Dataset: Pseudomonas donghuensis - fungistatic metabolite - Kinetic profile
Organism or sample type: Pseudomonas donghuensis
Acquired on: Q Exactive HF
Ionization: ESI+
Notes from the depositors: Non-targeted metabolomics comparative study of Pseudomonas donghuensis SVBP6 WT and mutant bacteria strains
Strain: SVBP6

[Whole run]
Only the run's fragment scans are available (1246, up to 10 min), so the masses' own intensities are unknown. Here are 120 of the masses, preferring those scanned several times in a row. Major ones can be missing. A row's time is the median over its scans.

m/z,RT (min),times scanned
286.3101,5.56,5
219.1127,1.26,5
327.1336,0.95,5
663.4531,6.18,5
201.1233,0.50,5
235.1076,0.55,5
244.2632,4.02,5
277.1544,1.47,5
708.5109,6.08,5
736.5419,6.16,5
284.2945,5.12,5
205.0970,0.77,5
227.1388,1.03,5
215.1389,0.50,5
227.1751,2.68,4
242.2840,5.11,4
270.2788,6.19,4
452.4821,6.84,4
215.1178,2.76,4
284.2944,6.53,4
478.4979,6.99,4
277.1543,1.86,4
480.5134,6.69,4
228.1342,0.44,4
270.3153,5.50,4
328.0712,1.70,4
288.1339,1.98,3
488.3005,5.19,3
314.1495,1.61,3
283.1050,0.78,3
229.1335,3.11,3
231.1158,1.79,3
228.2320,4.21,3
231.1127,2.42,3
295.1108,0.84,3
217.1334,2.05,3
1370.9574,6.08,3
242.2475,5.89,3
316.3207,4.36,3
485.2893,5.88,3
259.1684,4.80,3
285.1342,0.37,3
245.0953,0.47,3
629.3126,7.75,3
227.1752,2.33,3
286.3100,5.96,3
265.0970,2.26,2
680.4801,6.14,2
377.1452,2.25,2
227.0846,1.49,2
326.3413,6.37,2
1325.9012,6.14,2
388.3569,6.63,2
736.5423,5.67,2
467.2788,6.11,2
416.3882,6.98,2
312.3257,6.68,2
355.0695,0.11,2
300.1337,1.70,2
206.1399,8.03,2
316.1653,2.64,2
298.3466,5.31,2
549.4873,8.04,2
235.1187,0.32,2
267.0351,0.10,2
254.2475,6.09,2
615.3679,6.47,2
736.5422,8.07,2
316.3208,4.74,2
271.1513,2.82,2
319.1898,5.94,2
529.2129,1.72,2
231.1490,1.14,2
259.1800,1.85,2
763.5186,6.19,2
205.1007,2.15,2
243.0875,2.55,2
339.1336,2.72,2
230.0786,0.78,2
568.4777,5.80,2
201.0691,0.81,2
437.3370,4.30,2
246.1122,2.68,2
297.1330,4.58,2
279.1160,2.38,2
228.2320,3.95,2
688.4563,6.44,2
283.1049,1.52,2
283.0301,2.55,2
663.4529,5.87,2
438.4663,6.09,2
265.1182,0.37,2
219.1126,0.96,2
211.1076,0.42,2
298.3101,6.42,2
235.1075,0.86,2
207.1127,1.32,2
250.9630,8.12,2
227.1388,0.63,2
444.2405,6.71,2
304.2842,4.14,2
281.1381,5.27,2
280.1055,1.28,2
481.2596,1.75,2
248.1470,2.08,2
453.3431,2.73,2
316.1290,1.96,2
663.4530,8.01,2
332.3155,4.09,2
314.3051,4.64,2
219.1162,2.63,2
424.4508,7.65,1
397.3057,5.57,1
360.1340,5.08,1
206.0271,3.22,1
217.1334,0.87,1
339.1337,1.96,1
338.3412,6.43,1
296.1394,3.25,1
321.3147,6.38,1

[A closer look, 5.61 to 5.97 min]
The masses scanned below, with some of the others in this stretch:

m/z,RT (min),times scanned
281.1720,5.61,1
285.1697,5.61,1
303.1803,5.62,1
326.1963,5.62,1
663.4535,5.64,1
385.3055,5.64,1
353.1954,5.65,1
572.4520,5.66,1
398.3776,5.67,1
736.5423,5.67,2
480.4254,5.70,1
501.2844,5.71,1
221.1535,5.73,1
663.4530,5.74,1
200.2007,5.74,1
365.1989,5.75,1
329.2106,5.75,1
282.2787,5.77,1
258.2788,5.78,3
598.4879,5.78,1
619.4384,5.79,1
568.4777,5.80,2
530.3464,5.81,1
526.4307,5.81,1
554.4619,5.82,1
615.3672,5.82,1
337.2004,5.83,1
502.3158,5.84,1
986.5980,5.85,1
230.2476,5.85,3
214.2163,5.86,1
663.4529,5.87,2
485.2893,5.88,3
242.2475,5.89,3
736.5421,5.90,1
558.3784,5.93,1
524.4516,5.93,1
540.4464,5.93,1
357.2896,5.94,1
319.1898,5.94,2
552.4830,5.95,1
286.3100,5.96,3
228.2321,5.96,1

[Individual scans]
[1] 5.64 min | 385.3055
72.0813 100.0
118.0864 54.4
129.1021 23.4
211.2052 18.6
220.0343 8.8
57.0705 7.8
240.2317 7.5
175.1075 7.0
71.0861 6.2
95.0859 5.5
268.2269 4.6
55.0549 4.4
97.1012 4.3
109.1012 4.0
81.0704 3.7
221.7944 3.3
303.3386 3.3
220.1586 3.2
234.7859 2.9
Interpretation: Ion C21H41N2O4+, likely [M+H]+ of C21H40N2O4; structure open.
Structure candidates for C21H40N2O4 [M+H]+, most likely first:
CCCCCCCCCCCCCC(=O)NCC(=O)NC(C(=O)O)C(C)C (in silico): 17%
other: 83%
Peak formulas, by exact mass:
268.2269: C16H30NO2+
240.2317: C15H30NO+
211.2052: C14H27O+
175.1075: C7H15N2O3+
129.1021: C6H13N2O+
118.0864: C5H12NO2+
109.1012: C8H13+
97.1012: C7H13+
95.0859: C7H11+
72.0813: C4H10N+
71.0861: C5H11+
57.0705: C4H9+
55.0549: C4H7+

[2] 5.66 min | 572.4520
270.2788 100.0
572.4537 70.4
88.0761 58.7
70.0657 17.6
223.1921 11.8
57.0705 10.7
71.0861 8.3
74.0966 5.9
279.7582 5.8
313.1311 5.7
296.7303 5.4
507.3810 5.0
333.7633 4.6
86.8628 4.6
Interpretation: Tentative formulas, best first: C32H62NO7+ 0.52. Under C32H62NO7+: fragments: 270.2788 C17H36NO+, 88.0761 C4H10NO+, 74.0966 C4H12N+, 71.0861 C5H11+, 70.0657 C4H8N+, 57.0705 C4H9+.

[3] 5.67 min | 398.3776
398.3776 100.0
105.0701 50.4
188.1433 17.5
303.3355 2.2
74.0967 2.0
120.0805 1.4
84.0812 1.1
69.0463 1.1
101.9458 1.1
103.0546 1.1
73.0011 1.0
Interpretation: Best ion formula, uncertain: C28H48N+.
Peak formulas, by exact mass:
398.3776: C28H48N+ (precursor)
188.1433: C13H18N+
105.0701: C8H9+

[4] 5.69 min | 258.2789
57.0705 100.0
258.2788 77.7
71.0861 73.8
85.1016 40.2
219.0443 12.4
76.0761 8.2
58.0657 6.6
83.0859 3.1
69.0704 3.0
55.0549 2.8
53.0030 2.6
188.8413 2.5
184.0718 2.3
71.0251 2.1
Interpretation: The ion is C16H36NO+.
Peak formulas, by exact mass:
258.2788: C16H36NO+ (precursor)
85.1016: C6H13+
76.0761: C3H10NO+
71.0861: C5H11+
58.0657: C3H8N+
57.0705: C4H9+

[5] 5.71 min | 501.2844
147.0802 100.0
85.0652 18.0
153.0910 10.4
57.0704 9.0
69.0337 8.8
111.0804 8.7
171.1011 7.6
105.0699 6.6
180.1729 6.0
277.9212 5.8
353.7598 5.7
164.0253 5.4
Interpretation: Tentative formulas, best first: C29H41O7+ 0.88. Under C29H41O7+: assigned product ions: 171.1011 C9H15O3+, 153.0910 C9H13O2+, 147.0802 C10H11O+, 111.0804 C7H11O+, 105.0699 C8H9+, 85.0652 C5H9O+, 69.0337 C4H5O+, 57.0704 C4H9+.

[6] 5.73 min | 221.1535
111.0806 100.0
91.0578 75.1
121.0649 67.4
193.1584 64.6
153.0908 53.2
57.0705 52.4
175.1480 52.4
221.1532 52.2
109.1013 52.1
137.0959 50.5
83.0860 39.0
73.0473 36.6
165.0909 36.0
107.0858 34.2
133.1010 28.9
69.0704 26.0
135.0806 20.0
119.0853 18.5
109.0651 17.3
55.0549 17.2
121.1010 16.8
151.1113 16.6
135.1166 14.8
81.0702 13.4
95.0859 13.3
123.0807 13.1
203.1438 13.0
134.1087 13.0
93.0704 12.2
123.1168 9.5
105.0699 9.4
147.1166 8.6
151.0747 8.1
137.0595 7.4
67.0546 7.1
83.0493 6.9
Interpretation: The ion is C14H21O2+.
Peak formulas, by exact mass:
221.1532: C14H21O2+ (precursor)
203.1438: C14H19O+ (H2O lost)
193.1584: C13H21O+ (CO lost)
175.1480: C13H19+ (CH2O2 lost)
165.0909: C10H13O2+ (C4H8 lost)
153.0908: C9H13O2+ (C5H8 lost)
151.1113: C10H15O+ (C4H6O lost)
151.0747: C9H11O2+ (C5H10 lost)
147.1166: C11H15+ (C3H6O2 lost)
137.0959: C9H13O+ (C5H8O lost)
137.0595: C8H9O2+ (C6H12 lost)
135.1166: C10H15+ (C4H6O2 lost)
135.0806: C9H11O+ (C5H10O lost)
134.1087: C10H14+•
133.1010: C10H13+ (C4H8O2 lost)
123.1168: C9H15+ (C5H6O2 lost)
123.0807: C8H11O+ (C6H10O lost)
121.1010: C9H13+
121.0649: C8H9O+
119.0853: C9H11+
111.0806: C7H11O+
109.1013: C8H13+
109.0651: C7H9O+
107.0858: C8H11+
105.0699: C8H9+
95.0859: C7H11+
93.0704: C7H9+
83.0860: C6H11+
83.0493: C5H7O+
81.0702: C6H9+
69.0704: C5H9+
67.0546: C5H7+
57.0705: C4H9+
55.0549: C4H7+

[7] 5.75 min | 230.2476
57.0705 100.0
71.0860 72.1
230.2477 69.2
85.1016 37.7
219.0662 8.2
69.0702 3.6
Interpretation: The ion is C14H32NO+.
Peak formulas, by exact mass:
230.2477: C14H32NO+ (precursor)
85.1016: C6H13+
71.0860: C5H11+
57.0705: C4H9+

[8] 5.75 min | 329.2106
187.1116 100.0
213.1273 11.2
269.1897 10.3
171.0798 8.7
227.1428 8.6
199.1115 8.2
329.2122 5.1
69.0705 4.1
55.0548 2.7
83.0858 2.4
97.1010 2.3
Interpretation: Tentatively methyl 7-oxodehydroabietate, COC(=O)C1(C)CCCC2(C)c3ccc(C(C)C)cc3C(=O)CC12 or a related isomer (C21H28O3, [M+H]+). Class: Prenol lipids.
Structure candidates for C21H28O3 [M+H]+, most likely first:
methyl 7-oxodehydroabietate, COC(=O)C1(C)CCCC2(C)c3ccc(C(C)C)cc3C(=O)CC12: 36%
COC(=O)C1(C)CCCC2(C)c3cc(O)c(C(C)C)cc3C=CC12: 6%
C=C(C)c1cc(O)cc2c1CCC1C(C)(C(=O)OC)CCCC21C: 5%
other: 53%
Peak formulas, by exact mass:
329.2122: C21H29O3+ (precursor)
269.1897: C19H25O+ (C2H4O2 lost)
227.1428: C16H19O+
213.1273: C15H17O+
199.1115: C14H15O+
187.1116: C13H15O+
171.0798: C12H11O+
69.0705: C5H9+

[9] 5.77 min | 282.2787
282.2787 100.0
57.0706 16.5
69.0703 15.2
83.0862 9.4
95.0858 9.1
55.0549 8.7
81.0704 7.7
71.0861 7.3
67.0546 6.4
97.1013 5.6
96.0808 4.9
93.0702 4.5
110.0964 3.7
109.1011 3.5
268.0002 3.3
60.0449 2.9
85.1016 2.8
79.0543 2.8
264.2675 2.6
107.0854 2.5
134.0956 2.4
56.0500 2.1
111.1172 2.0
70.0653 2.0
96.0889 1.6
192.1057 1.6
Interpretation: The ion is C18H36NO+.
Peak formulas, by exact mass:
282.2787: C18H36NO+ (precursor)
111.1172: C8H15+
110.0964: C7H12N+
109.1011: C8H13+
107.0854: C8H11+
97.1013: C7H13+
96.0808: C6H10N+
95.0858: C7H11+
93.0702: C7H9+
85.1016: C6H13+
83.0862: C6H11+
81.0704: C6H9+
79.0543: C6H7+
71.0861: C5H11+
70.0653: C4H8N+
69.0703: C5H9+
67.0546: C5H7+
60.0449: C2H6NO+
57.0706: C4H9+
56.0500: C3H6N+
55.0549: C4H7+

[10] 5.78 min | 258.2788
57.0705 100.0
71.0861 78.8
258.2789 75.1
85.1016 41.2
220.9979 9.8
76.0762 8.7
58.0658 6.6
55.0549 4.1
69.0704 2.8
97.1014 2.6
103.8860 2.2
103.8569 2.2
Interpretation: The ion is C16H36NO+.
Peak formulas, by exact mass:
258.2789: C16H36NO+ (precursor)
85.1016: C6H13+
76.0762: C3H10NO+
71.0861: C5H11+
58.0658: C3H8N+
57.0705: C4H9+
55.0549: C4H7+

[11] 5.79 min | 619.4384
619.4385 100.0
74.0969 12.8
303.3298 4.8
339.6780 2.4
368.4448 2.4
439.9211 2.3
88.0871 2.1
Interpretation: Fragments with one fitting formula: 88.0871 C3H10N3+, 74.0969 C4H12N+.

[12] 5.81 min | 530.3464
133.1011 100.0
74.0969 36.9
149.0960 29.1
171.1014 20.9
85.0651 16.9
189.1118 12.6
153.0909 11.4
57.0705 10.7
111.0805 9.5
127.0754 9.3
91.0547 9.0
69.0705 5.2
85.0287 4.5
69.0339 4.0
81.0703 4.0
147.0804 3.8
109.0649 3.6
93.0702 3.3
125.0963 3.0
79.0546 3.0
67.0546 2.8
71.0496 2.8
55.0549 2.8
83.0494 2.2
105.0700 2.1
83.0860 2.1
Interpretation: The ion is C31H48NO6+. Class: Benzene and substituted derivatives.
Peak formulas, by exact mass:
189.1118: C9H17O4+
171.1014: C9H15O3+
153.0909: C9H13O2+
149.0960: C10H13O+
133.1011: C10H13+
127.0754: C7H11O2+
111.0805: C7H11O+
91.0547: C7H7+
85.0651: C5H9O+
85.0287: C4H5O2+
69.0705: C5H9+
69.0339: C4H5O+
57.0705: C4H9+

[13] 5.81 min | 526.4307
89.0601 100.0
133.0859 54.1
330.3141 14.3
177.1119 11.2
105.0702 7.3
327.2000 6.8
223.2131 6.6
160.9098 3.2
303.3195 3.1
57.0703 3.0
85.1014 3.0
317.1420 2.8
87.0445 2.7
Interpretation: Ion C27H60NO8+, likely [M+NH4]+ of C27H56O8; structure open.
Structure candidates for C27H56O8 [M+NH4]+, most likely first:
CCCCCCCCCCCCCOCCOCCOCCOCCOCCOCCOCCO: 19%
CCCCCCCCCCCC(C)OCCOCCOCCOCCOCCOCCOCCO (in silico): 10%
other: 71%
Peak formulas, by exact mass:
105.0702: C8H9+

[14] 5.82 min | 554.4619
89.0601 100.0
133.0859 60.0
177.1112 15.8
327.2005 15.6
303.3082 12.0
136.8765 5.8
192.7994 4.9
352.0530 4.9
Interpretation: Ion C29H64NO8+, likely [M+NH4]+ of C29H60O8; structure open.
Structure candidates for C29H60O8 [M+NH4]+, most likely first:
CCCCCCCCCCCCCCCOCCOCCOCCOCCOCCOCCOCCO: 24%
CCCCCCCCCCCCCC(C)OCCOCCOCCOCCOCCOCCOCCO (in silico): 6%
other: 70%
Peak formulas, by exact mass:
327.2005: C14H31O8+

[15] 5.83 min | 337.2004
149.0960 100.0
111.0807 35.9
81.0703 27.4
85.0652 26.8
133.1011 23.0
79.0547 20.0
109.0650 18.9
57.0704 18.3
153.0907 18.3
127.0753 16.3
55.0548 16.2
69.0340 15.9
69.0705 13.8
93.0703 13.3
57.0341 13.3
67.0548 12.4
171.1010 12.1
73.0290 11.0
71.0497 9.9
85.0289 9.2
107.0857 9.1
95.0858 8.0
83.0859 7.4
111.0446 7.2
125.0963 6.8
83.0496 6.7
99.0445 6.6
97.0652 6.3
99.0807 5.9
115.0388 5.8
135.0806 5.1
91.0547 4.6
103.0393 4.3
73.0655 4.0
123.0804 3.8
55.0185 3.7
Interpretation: Ion C19H29O5+, likely [M+H]+ of C19H28O5; structure open.
Peak formulas, by exact mass:
171.1010: C9H15O3+
153.0907: C9H13O2+
149.0960: C10H13O+
135.0806: C9H11O+
133.1011: C10H13+
127.0753: C7H11O2+
125.0963: C8H13O+
115.0388: C5H7O3+
111.0807: C7H11O+
111.0446: C6H7O2+
109.0650: C7H9O+
107.0857: C8H11+
103.0393: C4H7O3+
99.0807: C6H11O+
99.0445: C5H7O2+
97.0652: C6H9O+
95.0858: C7H11+
93.0703: C7H9+
91.0547: C7H7+
85.0652: C5H9O+
85.0289: C4H5O2+
83.0859: C6H11+
83.0496: C5H7O+
81.0703: C6H9+
79.0547: C6H7+
73.0290: C3H5O2+
71.0497: C4H7O+
69.0705: C5H9+
69.0340: C4H5O+
67.0548: C5H7+
57.0704: C4H9+
57.0341: C3H5O+
55.0548: C4H7+

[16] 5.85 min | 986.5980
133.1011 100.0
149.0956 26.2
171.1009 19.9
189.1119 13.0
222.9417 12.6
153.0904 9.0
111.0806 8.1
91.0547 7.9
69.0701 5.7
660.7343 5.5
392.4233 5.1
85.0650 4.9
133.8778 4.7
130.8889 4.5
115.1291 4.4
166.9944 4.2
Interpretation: Likely CCCc1ccc(C2OC(C(O)CO)C3OC(c4ccc(CCC)cc4)OC(CCC)C3O2)cc1 (C29H40O6, [2M+NH4]+). This ion alone may not settle the call.
Peak formulas, by exact mass:
189.1119: C9H17O4+
171.1009: C9H15O3+
153.0904: C9H13O2+
149.0956: C10H13O+
133.1011: C10H13+
111.0806: C7H11O+
91.0547: C7H7+ benzyl/tropylium
85.0650: C5H9O+
69.0701: C5H9+

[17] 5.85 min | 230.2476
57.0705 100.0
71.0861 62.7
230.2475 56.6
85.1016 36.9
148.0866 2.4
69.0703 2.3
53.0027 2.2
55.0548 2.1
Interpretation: The ion is C14H32NO+.
Peak formulas, by exact mass:
230.2475: C14H32NO+ (precursor)
85.1016: C6H13+
71.0861: C5H11+
57.0705: C4H9+

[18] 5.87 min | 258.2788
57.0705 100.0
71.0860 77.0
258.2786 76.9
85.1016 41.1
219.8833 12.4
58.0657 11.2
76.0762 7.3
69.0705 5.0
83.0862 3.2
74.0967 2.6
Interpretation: Ion C16H36NO+, likely [M+H]+ of C16H35NO; structure open.
Peak formulas, by exact mass:
258.2786: C16H36NO+ (precursor)
85.1016: C6H13+
76.0762: C3H10NO+
71.0860: C5H11+
69.0705: C5H9+
58.0657: C3H8N+
57.0705: C4H9+

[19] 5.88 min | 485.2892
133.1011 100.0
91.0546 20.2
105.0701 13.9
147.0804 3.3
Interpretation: Comes out with scan 16, and together they fit one molecule, C29H40O6, as [2M+NH4]+ there and [M+H]+ here. Likely CCCc1ccc(C2OC(C(O)CO)C3OC(c4ccc(CCC)cc4)OC(CCC)C3O2)cc1 (C29H40O6, [M+H]+).
Structure candidates for C29H40O6 [M+H]+, most likely first:
CCCc1ccc(C2OC(C(O)CO)C3OC(c4ccc(CCC)cc4)OC(CCC)C3O2)cc1: 87%
other: 13%
Peak formulas, by exact mass:
133.1011: C10H13+
105.0701: C8H9+
91.0546: C7H7+ benzyl/tropylium

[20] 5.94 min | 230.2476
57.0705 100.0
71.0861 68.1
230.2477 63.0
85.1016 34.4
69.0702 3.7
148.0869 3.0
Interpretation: The ion is C14H32NO+.
Peak formulas, by exact mass:
230.2477: C14H32NO+ (precursor)
85.1016: C6H13+
71.0861: C5H11+
57.0705: C4H9+

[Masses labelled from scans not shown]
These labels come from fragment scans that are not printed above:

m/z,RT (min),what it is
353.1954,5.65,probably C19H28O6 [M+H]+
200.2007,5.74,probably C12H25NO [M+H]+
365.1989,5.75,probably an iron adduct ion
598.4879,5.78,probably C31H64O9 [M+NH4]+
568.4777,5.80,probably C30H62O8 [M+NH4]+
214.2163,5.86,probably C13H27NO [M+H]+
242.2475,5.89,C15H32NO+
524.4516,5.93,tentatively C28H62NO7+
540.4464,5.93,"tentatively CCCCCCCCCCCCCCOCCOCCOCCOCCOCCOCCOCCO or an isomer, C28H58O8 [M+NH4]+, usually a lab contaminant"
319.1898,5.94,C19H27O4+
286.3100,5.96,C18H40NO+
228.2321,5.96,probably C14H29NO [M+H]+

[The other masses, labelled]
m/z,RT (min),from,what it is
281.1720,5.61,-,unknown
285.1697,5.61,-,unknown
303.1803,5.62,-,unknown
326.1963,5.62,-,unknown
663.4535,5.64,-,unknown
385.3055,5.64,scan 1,probably C21H40N2O4 [M+H]+
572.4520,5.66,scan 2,unknown
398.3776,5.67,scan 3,tentatively C28H48N+
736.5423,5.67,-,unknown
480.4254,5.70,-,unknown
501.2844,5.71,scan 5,unknown
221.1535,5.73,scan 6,C14H21O2+
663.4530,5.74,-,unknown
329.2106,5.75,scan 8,"tentatively methyl 7-oxodehydroabietate or an isomer, C21H28O3 [M+H]+"
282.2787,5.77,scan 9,C18H36NO+
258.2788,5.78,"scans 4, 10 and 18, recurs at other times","probably C16H35NO [M+H]+ (perhaps background, or a peak's tail)"
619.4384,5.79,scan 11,unknown
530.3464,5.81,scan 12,C31H48NO6+
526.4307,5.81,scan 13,probably C27H56O8 [M+NH4]+
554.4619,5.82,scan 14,probably C29H60O8 [M+NH4]+
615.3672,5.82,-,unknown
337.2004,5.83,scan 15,probably C19H28O5 [M+H]+
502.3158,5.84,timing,probably [M+NH4]+ of the molecule that gives 485.2893 (C29H40O6)
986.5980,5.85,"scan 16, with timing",probably [2M+NH4]+ of the molecule that gives 485.2893 (C29H40O6)
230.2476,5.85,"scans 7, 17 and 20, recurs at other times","C14H32NO+ (perhaps background, or a peak's tail)"
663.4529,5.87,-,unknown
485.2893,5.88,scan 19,"likely CCCc1ccc(C2OC(C(O)CO)C3OC(c4ccc(CCC)cc4)OC(CCC)C3O2)cc1, C29H40O6 [M+H]+"
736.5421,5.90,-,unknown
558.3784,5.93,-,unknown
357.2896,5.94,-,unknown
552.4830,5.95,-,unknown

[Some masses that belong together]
- At 5.88 min, 3 masses probably come from one molecule, likely CCCc1ccc(C2OC(C(O)CO)C3OC(c4ccc(CCC)cc4)OC(CCC)C3O2)cc1 (C29H40O6): 485.2893 [M+H]+, 502.3158 [M+NH4]+ and 986.5980 [2M+NH4]+.